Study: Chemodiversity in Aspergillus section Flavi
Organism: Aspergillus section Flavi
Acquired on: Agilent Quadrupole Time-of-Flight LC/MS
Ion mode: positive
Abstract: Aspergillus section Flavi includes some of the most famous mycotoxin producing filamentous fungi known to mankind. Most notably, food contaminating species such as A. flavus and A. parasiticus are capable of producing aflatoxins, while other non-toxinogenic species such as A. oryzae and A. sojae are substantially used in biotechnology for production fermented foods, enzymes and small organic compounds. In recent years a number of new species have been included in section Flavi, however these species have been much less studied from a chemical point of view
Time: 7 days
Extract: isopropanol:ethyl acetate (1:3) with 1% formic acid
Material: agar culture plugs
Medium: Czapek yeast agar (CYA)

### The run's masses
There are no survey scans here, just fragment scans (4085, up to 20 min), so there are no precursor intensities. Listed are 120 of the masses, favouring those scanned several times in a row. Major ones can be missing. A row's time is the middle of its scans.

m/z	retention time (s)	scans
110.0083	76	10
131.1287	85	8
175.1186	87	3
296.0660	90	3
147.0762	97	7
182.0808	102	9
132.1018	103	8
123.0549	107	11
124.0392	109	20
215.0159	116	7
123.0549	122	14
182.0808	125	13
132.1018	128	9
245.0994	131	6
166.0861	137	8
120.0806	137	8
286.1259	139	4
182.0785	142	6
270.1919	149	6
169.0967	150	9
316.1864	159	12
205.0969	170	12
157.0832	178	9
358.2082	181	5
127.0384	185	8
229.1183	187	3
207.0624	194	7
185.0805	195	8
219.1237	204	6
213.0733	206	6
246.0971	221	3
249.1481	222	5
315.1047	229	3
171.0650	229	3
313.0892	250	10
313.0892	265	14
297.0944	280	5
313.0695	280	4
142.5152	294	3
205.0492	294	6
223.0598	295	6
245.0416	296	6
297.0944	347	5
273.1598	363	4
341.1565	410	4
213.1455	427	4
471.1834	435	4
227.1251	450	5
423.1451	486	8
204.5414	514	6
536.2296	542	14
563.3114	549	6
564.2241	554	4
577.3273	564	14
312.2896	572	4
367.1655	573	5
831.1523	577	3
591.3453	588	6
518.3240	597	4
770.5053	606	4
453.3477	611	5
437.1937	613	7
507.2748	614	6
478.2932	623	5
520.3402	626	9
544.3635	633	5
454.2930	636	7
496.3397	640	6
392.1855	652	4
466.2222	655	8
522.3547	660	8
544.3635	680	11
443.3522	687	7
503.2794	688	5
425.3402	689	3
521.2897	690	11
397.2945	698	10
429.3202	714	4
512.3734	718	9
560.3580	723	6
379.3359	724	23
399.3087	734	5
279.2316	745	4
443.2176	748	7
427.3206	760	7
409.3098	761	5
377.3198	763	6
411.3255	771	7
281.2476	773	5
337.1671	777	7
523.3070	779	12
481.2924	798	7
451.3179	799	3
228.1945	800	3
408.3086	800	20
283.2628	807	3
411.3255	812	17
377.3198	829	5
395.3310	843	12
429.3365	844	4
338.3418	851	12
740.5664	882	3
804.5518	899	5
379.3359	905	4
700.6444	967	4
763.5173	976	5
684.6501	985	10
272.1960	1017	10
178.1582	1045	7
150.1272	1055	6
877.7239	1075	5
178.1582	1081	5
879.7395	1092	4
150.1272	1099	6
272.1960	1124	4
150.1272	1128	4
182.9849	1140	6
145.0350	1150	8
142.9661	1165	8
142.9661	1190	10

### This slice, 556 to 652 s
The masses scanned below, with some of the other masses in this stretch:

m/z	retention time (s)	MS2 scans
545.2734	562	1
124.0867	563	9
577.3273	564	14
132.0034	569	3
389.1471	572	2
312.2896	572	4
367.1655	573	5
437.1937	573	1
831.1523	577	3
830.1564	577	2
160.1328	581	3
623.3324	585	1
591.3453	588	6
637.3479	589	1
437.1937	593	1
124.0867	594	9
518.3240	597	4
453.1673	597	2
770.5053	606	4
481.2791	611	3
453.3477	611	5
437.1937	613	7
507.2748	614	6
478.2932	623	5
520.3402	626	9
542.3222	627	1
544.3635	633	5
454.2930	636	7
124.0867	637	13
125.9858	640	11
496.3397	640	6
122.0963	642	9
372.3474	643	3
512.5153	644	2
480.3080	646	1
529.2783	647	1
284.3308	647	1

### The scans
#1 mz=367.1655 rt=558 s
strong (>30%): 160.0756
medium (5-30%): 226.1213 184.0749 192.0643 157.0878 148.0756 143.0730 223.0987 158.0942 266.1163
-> Best ion formula, uncertain: C21H23N2O4+. Confidence 0.69.
Peaks: 143.0730 C10H9N+•; 148.0756 C9H10NO+; 157.0878 C11H11N+•; 160.0756 C10H10NO+; 184.0749 C12H10NO+; 192.0643 C10H10NO3+; 226.1213 C15H16NO+; 266.1163 C17H16NO2+

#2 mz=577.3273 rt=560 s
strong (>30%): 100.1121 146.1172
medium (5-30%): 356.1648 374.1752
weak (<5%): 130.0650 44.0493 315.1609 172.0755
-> [M+H]+ of C34H44N2O6; best candidate, uncertain: 14-(N,N-dimethyl-valyloxy)paspalinine, CC(C)C(C(=O)OC1CC2Cc3c([nH]c4ccccc34)C2(C)C2(C)CCC34OC(C(=O)C=C3C12O)C(C)(C)O4)N(C)C. Confidence 0.54.
Chance of each structure for C34H44N2O6 [M+H]+: 14-(N,N-dimethyl-valyloxy)paspalinine, CC(C)C(C(=O)OC1CC2Cc3c([nH]c4ccccc34)C2(C)C2(C)CCC34OC(C(=O)C=C3C12O)C(C)(C)O4)N(C)C, p=0.54; something else, p=0.46
Peaks: 44.0493 C2H6N+; 100.1121 C6H14N+; 130.0650 C9H8N+; 146.1172 C7H16NO2+; 172.0755 C11H10NO+; 356.1648 C24H22NO2+; 374.1752 C24H24NO3+

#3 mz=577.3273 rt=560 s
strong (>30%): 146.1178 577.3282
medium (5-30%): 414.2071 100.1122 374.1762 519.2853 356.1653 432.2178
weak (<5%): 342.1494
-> Likely formula C34H44N2O6 ([M+H]+, ion C34H45N2O6+). Confidence 0.90. Class: Naphthopyrans.
Chance of each structure for C34H44N2O6 [M+H]+: 14-(N,N-dimethyl-valyloxy)paspalinine, CC(C)C(C(=O)OC1CC2Cc3c([nH]c4ccccc34)C2(C)C2(C)CCC34OC(C(=O)C=C3C12O)C(C)(C)O4)N(C)C, p=0.49; CNC(CC(C)C)C(=O)OC1CC2Cc3c([nH]c4ccccc34)C2(C)C2(C)CCC34OC(C(=O)C=C3C12O)C(C)(C)O4 (in silico), p=0.04; something else, p=0.47
Peaks: 100.1122 C6H14N+; 146.1178 C7H16NO2+; 342.1494 C23H20NO2+; 414.2071 C27H28NO3+; 519.2853 C31H39N2O5+ loss of C3H6O; 577.3282 C34H45N2O6+ precursor

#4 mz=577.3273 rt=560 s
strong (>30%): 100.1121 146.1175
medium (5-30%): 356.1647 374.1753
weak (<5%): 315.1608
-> [M+H]+ of C34H44N2O6; best candidate, uncertain: 14-(N,N-dimethyl-valyloxy)paspalinine, CC(C)C(C(=O)OC1CC2Cc3c([nH]c4ccccc34)C2(C)C2(C)CCC34OC(C(=O)C=C3C12O)C(C)(C)O4)N(C)C. Confidence 0.54.
Chance of each structure for C34H44N2O6 [M+H]+: 14-(N,N-dimethyl-valyloxy)paspalinine, CC(C)C(C(=O)OC1CC2Cc3c([nH]c4ccccc34)C2(C)C2(C)CCC34OC(C(=O)C=C3C12O)C(C)(C)O4)N(C)C, p=0.54; something else, p=0.46
Peaks: 100.1121 C6H14N+; 146.1175 C7H16NO2+; 356.1647 C24H22NO2+; 374.1753 C24H24NO3+

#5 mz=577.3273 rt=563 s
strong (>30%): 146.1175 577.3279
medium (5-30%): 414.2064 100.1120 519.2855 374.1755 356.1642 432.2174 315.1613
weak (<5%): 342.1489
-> Likely formula C34H44N2O6 ([M+H]+, ion C34H45N2O6+). Confidence 0.90. Class: Naphthopyrans.
Chance of each structure for C34H44N2O6 [M+H]+: 14-(N,N-dimethyl-valyloxy)paspalinine, CC(C)C(C(=O)OC1CC2Cc3c([nH]c4ccccc34)C2(C)C2(C)CCC34OC(C(=O)C=C3C12O)C(C)(C)O4)N(C)C, p=0.49; CNC(CC(C)C)C(=O)OC1CC2Cc3c([nH]c4ccccc34)C2(C)C2(C)CCC34OC(C(=O)C=C3C12O)C(C)(C)O4 (in silico), p=0.04; something else, p=0.47
Peaks: 100.1120 C6H14N+; 146.1175 C7H16NO2+; 342.1489 C23H20NO2+; 356.1642 C24H22NO2+; 374.1755 C24H24NO3+; 414.2064 C27H28NO3+; 432.2174 C27H30NO4+; 519.2855 C31H39N2O5+ loss of C3H6O; 577.3279 C34H45N2O6+ precursor

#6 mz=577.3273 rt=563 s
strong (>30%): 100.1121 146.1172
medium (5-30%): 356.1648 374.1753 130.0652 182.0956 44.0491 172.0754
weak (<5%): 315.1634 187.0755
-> [M+H]+ of C34H44N2O6; best candidate, uncertain: 14-(N,N-dimethyl-valyloxy)paspalinine, CC(C)C(C(=O)OC1CC2Cc3c([nH]c4ccccc34)C2(C)C2(C)CCC34OC(C(=O)C=C3C12O)C(C)(C)O4)N(C)C. Confidence 0.54.
Chance of each structure for C34H44N2O6 [M+H]+: 14-(N,N-dimethyl-valyloxy)paspalinine, CC(C)C(C(=O)OC1CC2Cc3c([nH]c4ccccc34)C2(C)C2(C)CCC34OC(C(=O)C=C3C12O)C(C)(C)O4)N(C)C, p=0.54; something else, p=0.46
Peaks: 44.0491 C2H6N+; 100.1121 C6H14N+; 130.0652 C9H8N+; 146.1172 C7H16NO2+; 172.0754 C11H10NO+; 182.0956 C13H12N+; 187.0755 C12H11O2+; 356.1648 C24H22NO2+; 374.1753 C24H24NO3+

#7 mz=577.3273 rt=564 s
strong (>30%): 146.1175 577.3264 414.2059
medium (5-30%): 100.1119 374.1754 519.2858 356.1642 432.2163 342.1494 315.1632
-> Likely formula C34H44N2O6 ([M+H]+, ion C34H45N2O6+). Confidence 0.90. Class: Naphthopyrans.
Chance of each structure for C34H44N2O6 [M+H]+: 14-(N,N-dimethyl-valyloxy)paspalinine, CC(C)C(C(=O)OC1CC2Cc3c([nH]c4ccccc34)C2(C)C2(C)CCC34OC(C(=O)C=C3C12O)C(C)(C)O4)N(C)C, p=0.49; CNC(CC(C)C)C(=O)OC1CC2Cc3c([nH]c4ccccc34)C2(C)C2(C)CCC34OC(C(=O)C=C3C12O)C(C)(C)O4 (in silico), p=0.04; something else, p=0.47
Peaks: 100.1119 C6H14N+; 146.1175 C7H16NO2+; 342.1494 C23H20NO2+; 356.1642 C24H22NO2+; 374.1754 C24H24NO3+; 414.2059 C27H28NO3+; 432.2163 C27H30NO4+; 519.2858 C31H39N2O5+ loss of C3H6O; 577.3264 C34H45N2O6+ precursor

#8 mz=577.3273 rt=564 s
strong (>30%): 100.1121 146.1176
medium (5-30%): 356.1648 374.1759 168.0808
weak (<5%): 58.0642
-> [M+H]+ of C34H44N2O6; best candidate, uncertain: 14-(N,N-dimethyl-valyloxy)paspalinine, CC(C)C(C(=O)OC1CC2Cc3c([nH]c4ccccc34)C2(C)C2(C)CCC34OC(C(=O)C=C3C12O)C(C)(C)O4)N(C)C. Confidence 0.54.
Chance of each structure for C34H44N2O6 [M+H]+: 14-(N,N-dimethyl-valyloxy)paspalinine, CC(C)C(C(=O)OC1CC2Cc3c([nH]c4ccccc34)C2(C)C2(C)CCC34OC(C(=O)C=C3C12O)C(C)(C)O4)N(C)C, p=0.54; something else, p=0.46
Peaks: 58.0642 C3H8N+; 100.1121 C6H14N+; 146.1176 C7H16NO2+; 168.0808 C12H10N+; 356.1648 C24H22NO2+

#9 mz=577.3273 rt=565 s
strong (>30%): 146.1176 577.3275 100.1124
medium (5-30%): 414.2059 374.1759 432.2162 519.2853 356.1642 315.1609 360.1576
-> Likely formula C34H44N2O6 ([M+H]+, ion C34H45N2O6+). Confidence 0.90.
Chance of each structure for C34H44N2O6 [M+H]+: 14-(N,N-dimethyl-valyloxy)paspalinine, CC(C)C(C(=O)OC1CC2Cc3c([nH]c4ccccc34)C2(C)C2(C)CCC34OC(C(=O)C=C3C12O)C(C)(C)O4)N(C)C, p=0.49; CNC(CC(C)C)C(=O)OC1CC2Cc3c([nH]c4ccccc34)C2(C)C2(C)CCC34OC(C(=O)C=C3C12O)C(C)(C)O4 (in silico), p=0.04; something else, p=0.47
Peaks: 100.1124 C6H14N+; 146.1176 C7H16NO2+; 356.1642 C24H22NO2+; 360.1576 C23H22NO3+; 414.2059 C27H28NO3+; 432.2162 C27H30NO4+; 519.2853 C31H39N2O5+ loss of C3H6O; 577.3275 C34H45N2O6+ precursor

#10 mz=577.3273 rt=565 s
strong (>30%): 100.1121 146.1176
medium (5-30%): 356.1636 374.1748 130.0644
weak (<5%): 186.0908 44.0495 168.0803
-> [M+H]+ of C34H44N2O6; best candidate, uncertain: 14-(N,N-dimethyl-valyloxy)paspalinine, CC(C)C(C(=O)OC1CC2Cc3c([nH]c4ccccc34)C2(C)C2(C)CCC34OC(C(=O)C=C3C12O)C(C)(C)O4)N(C)C. Confidence 0.53.
Chance of each structure for C34H44N2O6 [M+H]+: 14-(N,N-dimethyl-valyloxy)paspalinine, CC(C)C(C(=O)OC1CC2Cc3c([nH]c4ccccc34)C2(C)C2(C)CCC34OC(C(=O)C=C3C12O)C(C)(C)O4)N(C)C, p=0.53; something else, p=0.47
Peaks: 44.0495 C2H6N+; 100.1121 C6H14N+; 130.0644 C9H8N+; 146.1176 C7H16NO2+; 168.0803 C12H10N+; 186.0908 C12H12NO+; 356.1636 C24H22NO2+; 374.1748 C24H24NO3+

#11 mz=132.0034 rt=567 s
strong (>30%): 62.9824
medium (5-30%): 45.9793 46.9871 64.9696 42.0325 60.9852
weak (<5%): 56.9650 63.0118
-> Reads as inorganic or metal-containing ion. Confidence 0.80.

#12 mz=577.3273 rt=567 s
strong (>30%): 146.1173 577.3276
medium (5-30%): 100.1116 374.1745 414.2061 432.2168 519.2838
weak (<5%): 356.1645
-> Likely formula C34H44N2O6 ([M+H]+, ion C34H45N2O6+). Confidence 0.90.
Chance of each structure for C34H44N2O6 [M+H]+: 14-(N,N-dimethyl-valyloxy)paspalinine, CC(C)C(C(=O)OC1CC2Cc3c([nH]c4ccccc34)C2(C)C2(C)CCC34OC(C(=O)C=C3C12O)C(C)(C)O4)N(C)C, p=0.49; CNC(CC(C)C)C(=O)OC1CC2Cc3c([nH]c4ccccc34)C2(C)C2(C)CCC34OC(C(=O)C=C3C12O)C(C)(C)O4 (in silico), p=0.04; something else, p=0.47
Peaks: 100.1116 C6H14N+; 146.1173 C7H16NO2+; 356.1645 C24H22NO2+; 374.1745 C24H24NO3+; 414.2061 C27H28NO3+; 432.2168 C27H30NO4+; 519.2838 C31H39N2O5+ loss of C3H6O; 577.3276 C34H45N2O6+ precursor

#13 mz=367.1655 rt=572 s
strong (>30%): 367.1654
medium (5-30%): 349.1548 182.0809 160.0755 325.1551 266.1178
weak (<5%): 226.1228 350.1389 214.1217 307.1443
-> Likely formula C21H22N2O4 ([M+H]+, ion C21H23N2O4+). Confidence 0.91.
Chance of each structure for C21H22N2O4 [M+H]+: Speradine a, CC(=O)C1=C(O)C2C3C4C(=O)N(C)c5cccc(c54)CC3C(C)(C)N2C1=O, p=0.23; something else, p=0.77
Peaks: 160.0755 C10H10NO+; 182.0809 C9H12NO3+; 214.1217 C14H16NO+; 226.1228 C15H16NO+; 266.1178 C17H16NO2+; 307.1443 C19H19N2O2+ loss of C2H4O2; 325.1551 C19H21N2O3+ loss of C2H2O; 349.1548 C21H21N2O3+ loss of H2O; 350.1389 C21H20NO4+ loss of NH3; 367.1654 C21H23N2O4+ precursor

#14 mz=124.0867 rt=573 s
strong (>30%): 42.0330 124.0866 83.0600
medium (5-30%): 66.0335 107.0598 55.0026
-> Composition C6H10N3+; not identified further. Confidence 0.98.
Peaks: 42.0330 C2H4N+ loss of C4H6N2; 66.0335 C4H4N+ loss of C2H6N2; 83.0600 C4H7N2+ loss of C2H3N; 107.0598 C6H7N2+ loss of NH3; 124.0866 C6H10N3+ precursor

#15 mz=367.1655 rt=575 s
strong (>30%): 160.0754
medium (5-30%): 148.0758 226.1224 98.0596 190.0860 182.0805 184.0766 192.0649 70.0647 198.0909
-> Likely formula C21H22N2O4 ([M+H]+, ion C21H23N2O4+). Confidence 0.91.
Chance of each structure for C21H22N2O4 [M+H]+: Speradine a, CC(=O)C1=C(O)C2C3C4C(=O)N(C)c5cccc(c54)CC3C(C)(C)N2C1=O, p=0.42; something else, p=0.58
Peaks: 70.0647 C4H8N+; 98.0596 C5H8NO+; 148.0758 C9H10NO+; 160.0754 C10H10NO+; 182.0805 C9H12NO3+; 190.0860 C11H12NO2+; 192.0649 C10H10NO3+; 198.0909 C13H12NO+; 226.1224 C15H16NO+

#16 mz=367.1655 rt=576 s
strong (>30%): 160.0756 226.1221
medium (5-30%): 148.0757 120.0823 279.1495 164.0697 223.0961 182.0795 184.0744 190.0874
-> Likely formula C21H22N2O4 ([M+H]+, ion C21H23N2O4+). Confidence 0.91.
Peaks: 148.0757 C9H10NO+; 160.0756 C10H10NO+; 164.0697 C9H10NO2+; 223.0961 C12H15O4+; 226.1221 C15H16NO+; 279.1495 C18H19N2O+ loss of C3H4O3

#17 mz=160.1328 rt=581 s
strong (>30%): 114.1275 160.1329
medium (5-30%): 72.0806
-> Composition C8H18NO2+; not identified further. Confidence 1.00.
Peaks: 72.0806 C4H10N+ loss of C4H8O2; 114.1275 C7H16N+ loss of CH2O2; 160.1329 C8H18NO2+ precursor

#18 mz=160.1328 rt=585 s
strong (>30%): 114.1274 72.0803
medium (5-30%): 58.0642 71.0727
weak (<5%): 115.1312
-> Composition C8H18NO2+; not identified further. Confidence 1.00.
Peaks: 58.0642 C3H8N+; 72.0803 C4H10N+ loss of C4H8O2; 114.1274 C7H16N+ loss of CH2O2

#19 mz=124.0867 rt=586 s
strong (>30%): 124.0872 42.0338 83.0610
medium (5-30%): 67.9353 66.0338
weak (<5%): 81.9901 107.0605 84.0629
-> Composition C6H10N3+; not identified further. Confidence 1.00.
Peaks: 42.0338 C2H4N+ loss of C4H6N2; 66.0338 C4H4N+ loss of C2H6N2; 83.0610 C4H7N2+ loss of C2H3N; 107.0605 C6H7N2+ loss of NH3; 124.0872 C6H10N3+ precursor

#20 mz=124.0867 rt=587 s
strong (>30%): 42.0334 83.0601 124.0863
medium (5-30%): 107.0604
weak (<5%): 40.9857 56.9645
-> Composition C6H10N3+; not identified further. Confidence 1.00.
Peaks: 42.0334 C2H4N+ loss of C4H6N2; 83.0601 C4H7N2+ loss of C2H3N; 107.0604 C6H7N2+ loss of NH3; 124.0863 C6H10N3+ precursor

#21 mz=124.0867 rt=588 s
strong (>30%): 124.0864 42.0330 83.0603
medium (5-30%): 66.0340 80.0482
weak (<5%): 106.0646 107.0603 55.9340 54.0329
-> Composition C6H10N3+; not identified further. Confidence 1.00.
Peaks: 42.0330 C2H4N+ loss of C4H6N2; 54.0329 C3H4N+ loss of C3H6N2; 66.0340 C4H4N+ loss of C2H6N2; 83.0603 C4H7N2+ loss of C2H3N; 107.0603 C6H7N2+ loss of NH3; 124.0864 C6H10N3+ precursor

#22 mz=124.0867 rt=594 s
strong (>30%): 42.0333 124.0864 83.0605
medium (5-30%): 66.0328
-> Composition C6H10N3+; not identified further. Confidence 1.00.
Peaks: 42.0333 C2H4N+ loss of C4H6N2; 66.0328 C4H4N+ loss of C2H6N2; 83.0605 C4H7N2+ loss of C2H3N; 124.0864 C6H10N3+ precursor

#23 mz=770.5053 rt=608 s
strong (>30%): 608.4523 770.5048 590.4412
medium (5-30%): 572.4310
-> Likely formula C41H71NO12 ([M+H]+, ion C41H72NO12+). A better scan would help confirm this. Confidence 0.77.
Chance of each structure for C41H71NO12 [M+H]+: Burnettramic acid A, CC(CCCCCCCCCC=CCC(O)CCCC(O)CCCCCOC1OC(CO)C(O)C(O)C1O)CC(C)C(O)=C1C(=O)C2CC(O)CN2C1=O, p=0.14; CC(CCCCCCCC=CCC(O)CCCC(O)CCCCCCCOC1OC(CO)C(O)C(O)C1O)CC(C)C(O)=C1C(=O)C2CC(O)CN2C1=O, p=0.09; CC(CCCCCCCCC=CCC(O)CCCC(O)CCCCCCCOC1OC(CO)C(O)C(O)C1O)C(C)C(O)=C1C(=O)C2CC(O)CN2C1=O, p=0.03; something else, p=0.74
Peaks: 572.4310 C35H58NO5+; 590.4412 C35H60NO6+; 608.4523 C35H62NO7+; 770.5048 C41H72NO12+ precursor

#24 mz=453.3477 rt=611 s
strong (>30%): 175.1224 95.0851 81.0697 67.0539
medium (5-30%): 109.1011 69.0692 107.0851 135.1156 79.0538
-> Best ion formula, uncertain: C29H45N2O2+. A better scan would help confirm this. Confidence 0.80.
Peaks: 67.0539 C5H7+; 69.0692 C5H9+; 79.0538 C6H7+; 81.0697 C6H9+; 95.0851 C7H11+; 107.0851 C8H11+; 109.1011 C8H13+; 135.1156 C10H15+; 175.1224 C11H15N2+

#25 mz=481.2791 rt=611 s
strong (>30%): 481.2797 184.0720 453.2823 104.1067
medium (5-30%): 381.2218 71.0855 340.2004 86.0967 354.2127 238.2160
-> Small ions: 104.1067 C5H14NO+, 86.0967 C5H12N+, 71.0855 C5H11+. Often a marker: 104.1067 (choline); isomers are possible. Formula: undetermined. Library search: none.

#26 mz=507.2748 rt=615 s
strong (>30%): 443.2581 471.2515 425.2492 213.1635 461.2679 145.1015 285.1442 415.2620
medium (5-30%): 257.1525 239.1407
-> Neutral losses: CH2O2 to 461.2679, CH2O2 + H2O to 443.2581. Small ions: 145.1015 C11H13+. Formula: undetermined. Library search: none.

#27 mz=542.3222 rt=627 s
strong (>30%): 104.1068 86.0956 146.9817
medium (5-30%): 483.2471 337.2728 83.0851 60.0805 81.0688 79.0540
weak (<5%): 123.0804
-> Likely formula C26H50NO7P ([M+Na]+, ion C26H50NNaO7P+). Confidence 0.93.
Peaks: 60.0805 C3H10N+; 79.0540 C6H7+; 81.0688 C6H9+; 83.0851 C6H11+; 86.0956 C5H12N+; 104.1068 C5H14NO+; 123.0804 C8H11O+; 146.9817 C2H5NaO4P+; 337.2728 C21H37O3+; 483.2471 C23H41NaO7P+ loss of C3H9N

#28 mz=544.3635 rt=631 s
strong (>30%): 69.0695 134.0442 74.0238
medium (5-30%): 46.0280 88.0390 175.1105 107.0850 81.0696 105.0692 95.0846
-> Best ion formula, uncertain: C32H50NO6+. A better scan would help confirm this. Confidence 0.77.
Peaks: 46.0280 CH4NO+; 69.0695 C5H9+; 74.0238 C2H4NO2+; 81.0696 C6H9+; 88.0390 C3H6NO2+; 95.0846 C7H11+; 105.0692 C8H9+; 107.0850 C8H11+; 134.0442 C4H8NO4+; 175.1105 C12H15O+

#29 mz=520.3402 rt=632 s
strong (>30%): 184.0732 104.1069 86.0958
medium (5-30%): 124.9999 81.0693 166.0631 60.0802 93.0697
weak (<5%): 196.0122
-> Comes out with scan 27, and together they fit one molecule, C26H50NO7P, as [M+Na]+ there and [M+H]+ here. LPC 18:2, C26H50NO7P, [M+H]+; lysophosphatidylcholine by its class-specific fragments.
Peaks: 60.0802 C3H10N+; 81.0693 C6H9+; 86.0958 C5H12N+; 93.0697 C7H9+; 104.1069 C5H14NO+; 124.9999 C2H6O4P+; 166.0631 C5H13NO3P+; 184.0732 C5H15NO4P+

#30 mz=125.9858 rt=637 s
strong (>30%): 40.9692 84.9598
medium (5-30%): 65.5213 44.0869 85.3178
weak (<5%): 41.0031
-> Reads as inorganic or metal-containing ion. A better scan would help confirm this. Confidence 0.78.

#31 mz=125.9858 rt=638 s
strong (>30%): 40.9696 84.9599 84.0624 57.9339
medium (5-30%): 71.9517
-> Reads as inorganic or metal-containing ion. A better scan would help confirm this. Confidence 0.78.

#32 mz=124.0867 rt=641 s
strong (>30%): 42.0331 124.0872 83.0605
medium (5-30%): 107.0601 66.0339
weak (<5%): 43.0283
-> Composition C6H10N3+; not identified further. Confidence 1.00.
Peaks: 42.0331 C2H4N+ loss of C4H6N2; 66.0339 C4H4N+ loss of C2H6N2; 83.0605 C4H7N2+ loss of C2H3N; 107.0601 C6H7N2+ loss of NH3; 124.0872 C6H10N3+ precursor

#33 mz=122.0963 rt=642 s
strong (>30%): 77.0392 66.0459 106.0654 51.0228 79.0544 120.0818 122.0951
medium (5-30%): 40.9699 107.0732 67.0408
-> Likely formula C8H11N ([M+H]+, ion C8H12N+). Confidence 0.96. Class: Pyridines and derivatives.
Chance of each structure for C8H11N [M+H]+: 2,4,6-Trimethylpyridine, Cc1cc(C)nc(C)c1, p=0.28; 2,3,6-trimethylpyridine, Cc1ccc(C)c(C)n1, p=0.06; 2,3,5-Trimethylpyridine, Cc1cnc(C)c(C)c1, p=0.04; something else, p=0.62
Peaks: 51.0228 C4H3+ loss of C4H9N; 77.0392 C6H5+ loss of C2H7N; 79.0544 C6H7+ loss of C2H5N; 106.0654 C7H8N+ loss of CH4; 107.0732 C7H9N+•; 122.0951 C8H12N+ precursor

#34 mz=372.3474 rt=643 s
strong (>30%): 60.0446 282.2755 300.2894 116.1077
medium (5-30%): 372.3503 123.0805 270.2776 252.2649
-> Likely formula C22H45NO3 ([M+H]+, ion C22H46NO3+). A better scan would help confirm this. Confidence 0.89.
Peaks: 60.0446 C2H6NO+; 116.1077 C6H14NO+; 123.0805 C8H11O+; 270.2776 C17H36NO+; 300.2894 C18H38NO2+ loss of C4H8O; 372.3503 C22H46NO3+ precursor

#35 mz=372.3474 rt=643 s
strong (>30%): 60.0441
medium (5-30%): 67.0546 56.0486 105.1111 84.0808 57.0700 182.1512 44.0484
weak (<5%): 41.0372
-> Likely formula C22H45NO3 ([M+H]+, ion C22H46NO3+). Confidence 0.90.
Peaks: 56.0486 C3H6N+; 57.0700 C4H9+; 60.0441 C2H6NO+; 67.0546 C5H7+; 84.0808 C5H10N+

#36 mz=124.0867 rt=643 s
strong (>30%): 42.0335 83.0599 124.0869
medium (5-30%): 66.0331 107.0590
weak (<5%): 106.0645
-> Composition C6H10N3+; not identified further. Confidence 1.00.
Peaks: 42.0335 C2H4N+ loss of C4H6N2; 66.0331 C4H4N+ loss of C2H6N2; 83.0599 C4H7N2+ loss of C2H3N; 124.0869 C6H10N3+ precursor

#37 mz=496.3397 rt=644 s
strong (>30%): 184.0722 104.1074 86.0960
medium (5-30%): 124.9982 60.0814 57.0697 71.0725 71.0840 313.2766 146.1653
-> Lipid: LPC 16:0 (C24H50NO7P, [M+H]+).
Peaks: 57.0697 C4H9+; 60.0814 C3H10N+; 86.0960 C5H12N+; 104.1074 C5H14NO+; 184.0722 C5H15NO4P+

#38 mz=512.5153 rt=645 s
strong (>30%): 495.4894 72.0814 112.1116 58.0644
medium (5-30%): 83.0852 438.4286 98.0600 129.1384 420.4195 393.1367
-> Neutral losses: NH3 to 495.4894. Small ions: 129.1384 C7H17N2+, 112.1116 C7H14N+, 98.0600 C5H8NO+, 83.0852 C6H11+. Formula: undetermined. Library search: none.

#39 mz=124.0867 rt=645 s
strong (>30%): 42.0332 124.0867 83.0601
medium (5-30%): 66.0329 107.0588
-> Composition C6H10N3+; not identified further. Confidence 1.00.
Peaks: 42.0332 C2H4N+ loss of C4H6N2; 66.0329 C4H4N+ loss of C2H6N2; 83.0601 C4H7N2+ loss of C2H3N; 124.0867 C6H10N3+ precursor

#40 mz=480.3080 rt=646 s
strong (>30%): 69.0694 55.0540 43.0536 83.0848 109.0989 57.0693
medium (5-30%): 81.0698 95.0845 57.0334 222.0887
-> Likely the lipid LPE 18:1 (C23H46NO7P, [M+H]+). Confidence 0.80.
Peaks: 43.0536 C3H7+; 55.0540 C4H7+; 57.0334 C3H5O+; 57.0693 C4H9+; 69.0694 C5H9+; 81.0698 C6H9+; 83.0848 C6H11+; 95.0845 C7H11+; 222.0887 C8H17NO4P+

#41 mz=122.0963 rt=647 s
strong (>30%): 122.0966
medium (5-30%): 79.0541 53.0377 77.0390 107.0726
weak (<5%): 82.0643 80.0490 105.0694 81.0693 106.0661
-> Composition C8H12N+; not identified further. Confidence 1.00. Class: Pyridines and derivatives.
Peaks: 53.0377 C4H5+ loss of C4H7N; 77.0390 C6H5+ loss of C2H7N; 79.0541 C6H7+ loss of C2H5N; 80.0490 C5H6N+ loss of C3H6; 81.0693 C6H9+ loss of C2H3N; 82.0643 C5H8N+ loss of C3H4; 105.0694 C8H9+ loss of NH3; 107.0726 C7H9N+•; 122.0966 C8H12N+ precursor

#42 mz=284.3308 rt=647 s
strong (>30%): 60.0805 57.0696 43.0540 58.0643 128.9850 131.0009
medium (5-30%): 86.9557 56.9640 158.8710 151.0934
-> [M]+ of C19H42N; a weak lead is cetrimonium, CCCCCCCCCCCCCCCC[N+](C)(C)C or something close to it. Confidence 0.55.
Peaks: 43.0540 C3H7+; 57.0696 C4H9+; 58.0643 C3H8N+; 60.0805 C3H10N+

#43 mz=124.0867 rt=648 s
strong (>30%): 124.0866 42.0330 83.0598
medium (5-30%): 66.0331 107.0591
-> Composition C6H10N3+; not identified further. Confidence 1.00.
Peaks: 42.0330 C2H4N+ loss of C4H6N2; 66.0331 C4H4N+ loss of C2H6N2; 83.0598 C4H7N2+ loss of C2H3N; 124.0866 C6H10N3+ precursor

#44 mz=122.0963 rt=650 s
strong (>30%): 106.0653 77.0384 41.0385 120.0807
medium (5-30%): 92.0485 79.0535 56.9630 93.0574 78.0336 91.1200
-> Likely formula C8H11N ([M+H]+, ion C8H12N+). Confidence 0.93.
Chance of each structure for C8H11N [M+H]+: 2,4,6-Trimethylpyridine, Cc1cc(C)nc(C)c1, p=0.28; 2,3,6-trimethylpyridine, Cc1ccc(C)c(C)n1, p=0.06; 2,3,5-Trimethylpyridine, Cc1cnc(C)c(C)c1, p=0.04; something else, p=0.62
Peaks: 41.0385 C3H5+ loss of C5H7N; 77.0384 C6H5+ loss of C2H7N; 78.0336 C5H4N+ loss of C3H8; 79.0535 C6H7+ loss of C2H5N; 92.0485 C6H6N+ loss of C2H6; 93.0574 C6H7N+•; 106.0653 C7H8N+ loss of CH4

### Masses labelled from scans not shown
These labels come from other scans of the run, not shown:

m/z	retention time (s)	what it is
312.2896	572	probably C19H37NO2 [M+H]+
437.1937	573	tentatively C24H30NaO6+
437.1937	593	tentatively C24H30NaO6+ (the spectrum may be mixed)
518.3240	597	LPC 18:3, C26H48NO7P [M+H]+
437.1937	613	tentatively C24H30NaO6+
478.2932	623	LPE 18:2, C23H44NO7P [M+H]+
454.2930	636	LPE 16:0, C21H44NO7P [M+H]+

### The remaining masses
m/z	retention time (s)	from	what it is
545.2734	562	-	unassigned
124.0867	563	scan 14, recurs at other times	C6H10N3+ (perhaps background, or a peak's tail)
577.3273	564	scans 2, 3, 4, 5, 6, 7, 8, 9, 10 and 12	tentatively 14-(N,N-dimethyl-valyloxy)paspalinine, C34H44N2O6 [M+H]+
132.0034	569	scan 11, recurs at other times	probably an inorganic or metal-containing ion (perhaps background, or a peak's tail)
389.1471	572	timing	probably [M+Na]+ of the molecule that gives 367.1655 (C21H22N2O4)
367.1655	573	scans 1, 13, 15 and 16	probably C21H22N2O4 [M+H]+
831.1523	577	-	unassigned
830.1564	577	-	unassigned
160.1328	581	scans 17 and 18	C8H18NO2+
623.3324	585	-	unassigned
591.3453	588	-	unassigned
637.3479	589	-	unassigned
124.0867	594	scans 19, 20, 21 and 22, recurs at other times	C6H10N3+ (perhaps background, or a peak's tail)
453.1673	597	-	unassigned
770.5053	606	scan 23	probably C41H71NO12 [M+H]+
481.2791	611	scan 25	unassigned
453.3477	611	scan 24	tentatively C29H45N2O2+
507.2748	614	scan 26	unassigned
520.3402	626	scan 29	LPC 18:2, C26H50NO7P [M+H]+
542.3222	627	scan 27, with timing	probably [M+Na]+ of the molecule that gives 520.3402 (LPC 18:2)
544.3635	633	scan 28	tentatively C32H50NO6+
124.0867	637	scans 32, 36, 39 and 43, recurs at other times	C6H10N3+ (perhaps background, or a peak's tail)
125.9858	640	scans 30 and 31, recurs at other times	probably an inorganic or metal-containing ion (perhaps background, or a peak's tail)
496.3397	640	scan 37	LPC 16:0, C24H50NO7P [M+H]+
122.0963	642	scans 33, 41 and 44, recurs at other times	probably C8H11N [M+H]+ (perhaps background, or a peak's tail)
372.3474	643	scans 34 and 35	probably C22H45NO3 [M+H]+
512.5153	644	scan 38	unassigned
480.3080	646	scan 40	likely LPE 18:1, C23H46NO7P [M+H]+
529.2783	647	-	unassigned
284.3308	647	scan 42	tentatively cetrimonium or an isomer, C19H42N [M]+, usually a lab contaminant

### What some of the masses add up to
- At 573 s, 2 masses probably come from one molecule, C21H22N2O4: 367.1655 [M+H]+ and 389.1471 [M+Na]+.
- At 626 s, 2 masses probably come from one molecule, LPC 18:2 (C26H50NO7P): 520.3402 [M+H]+ and 542.3222 [M+Na]+.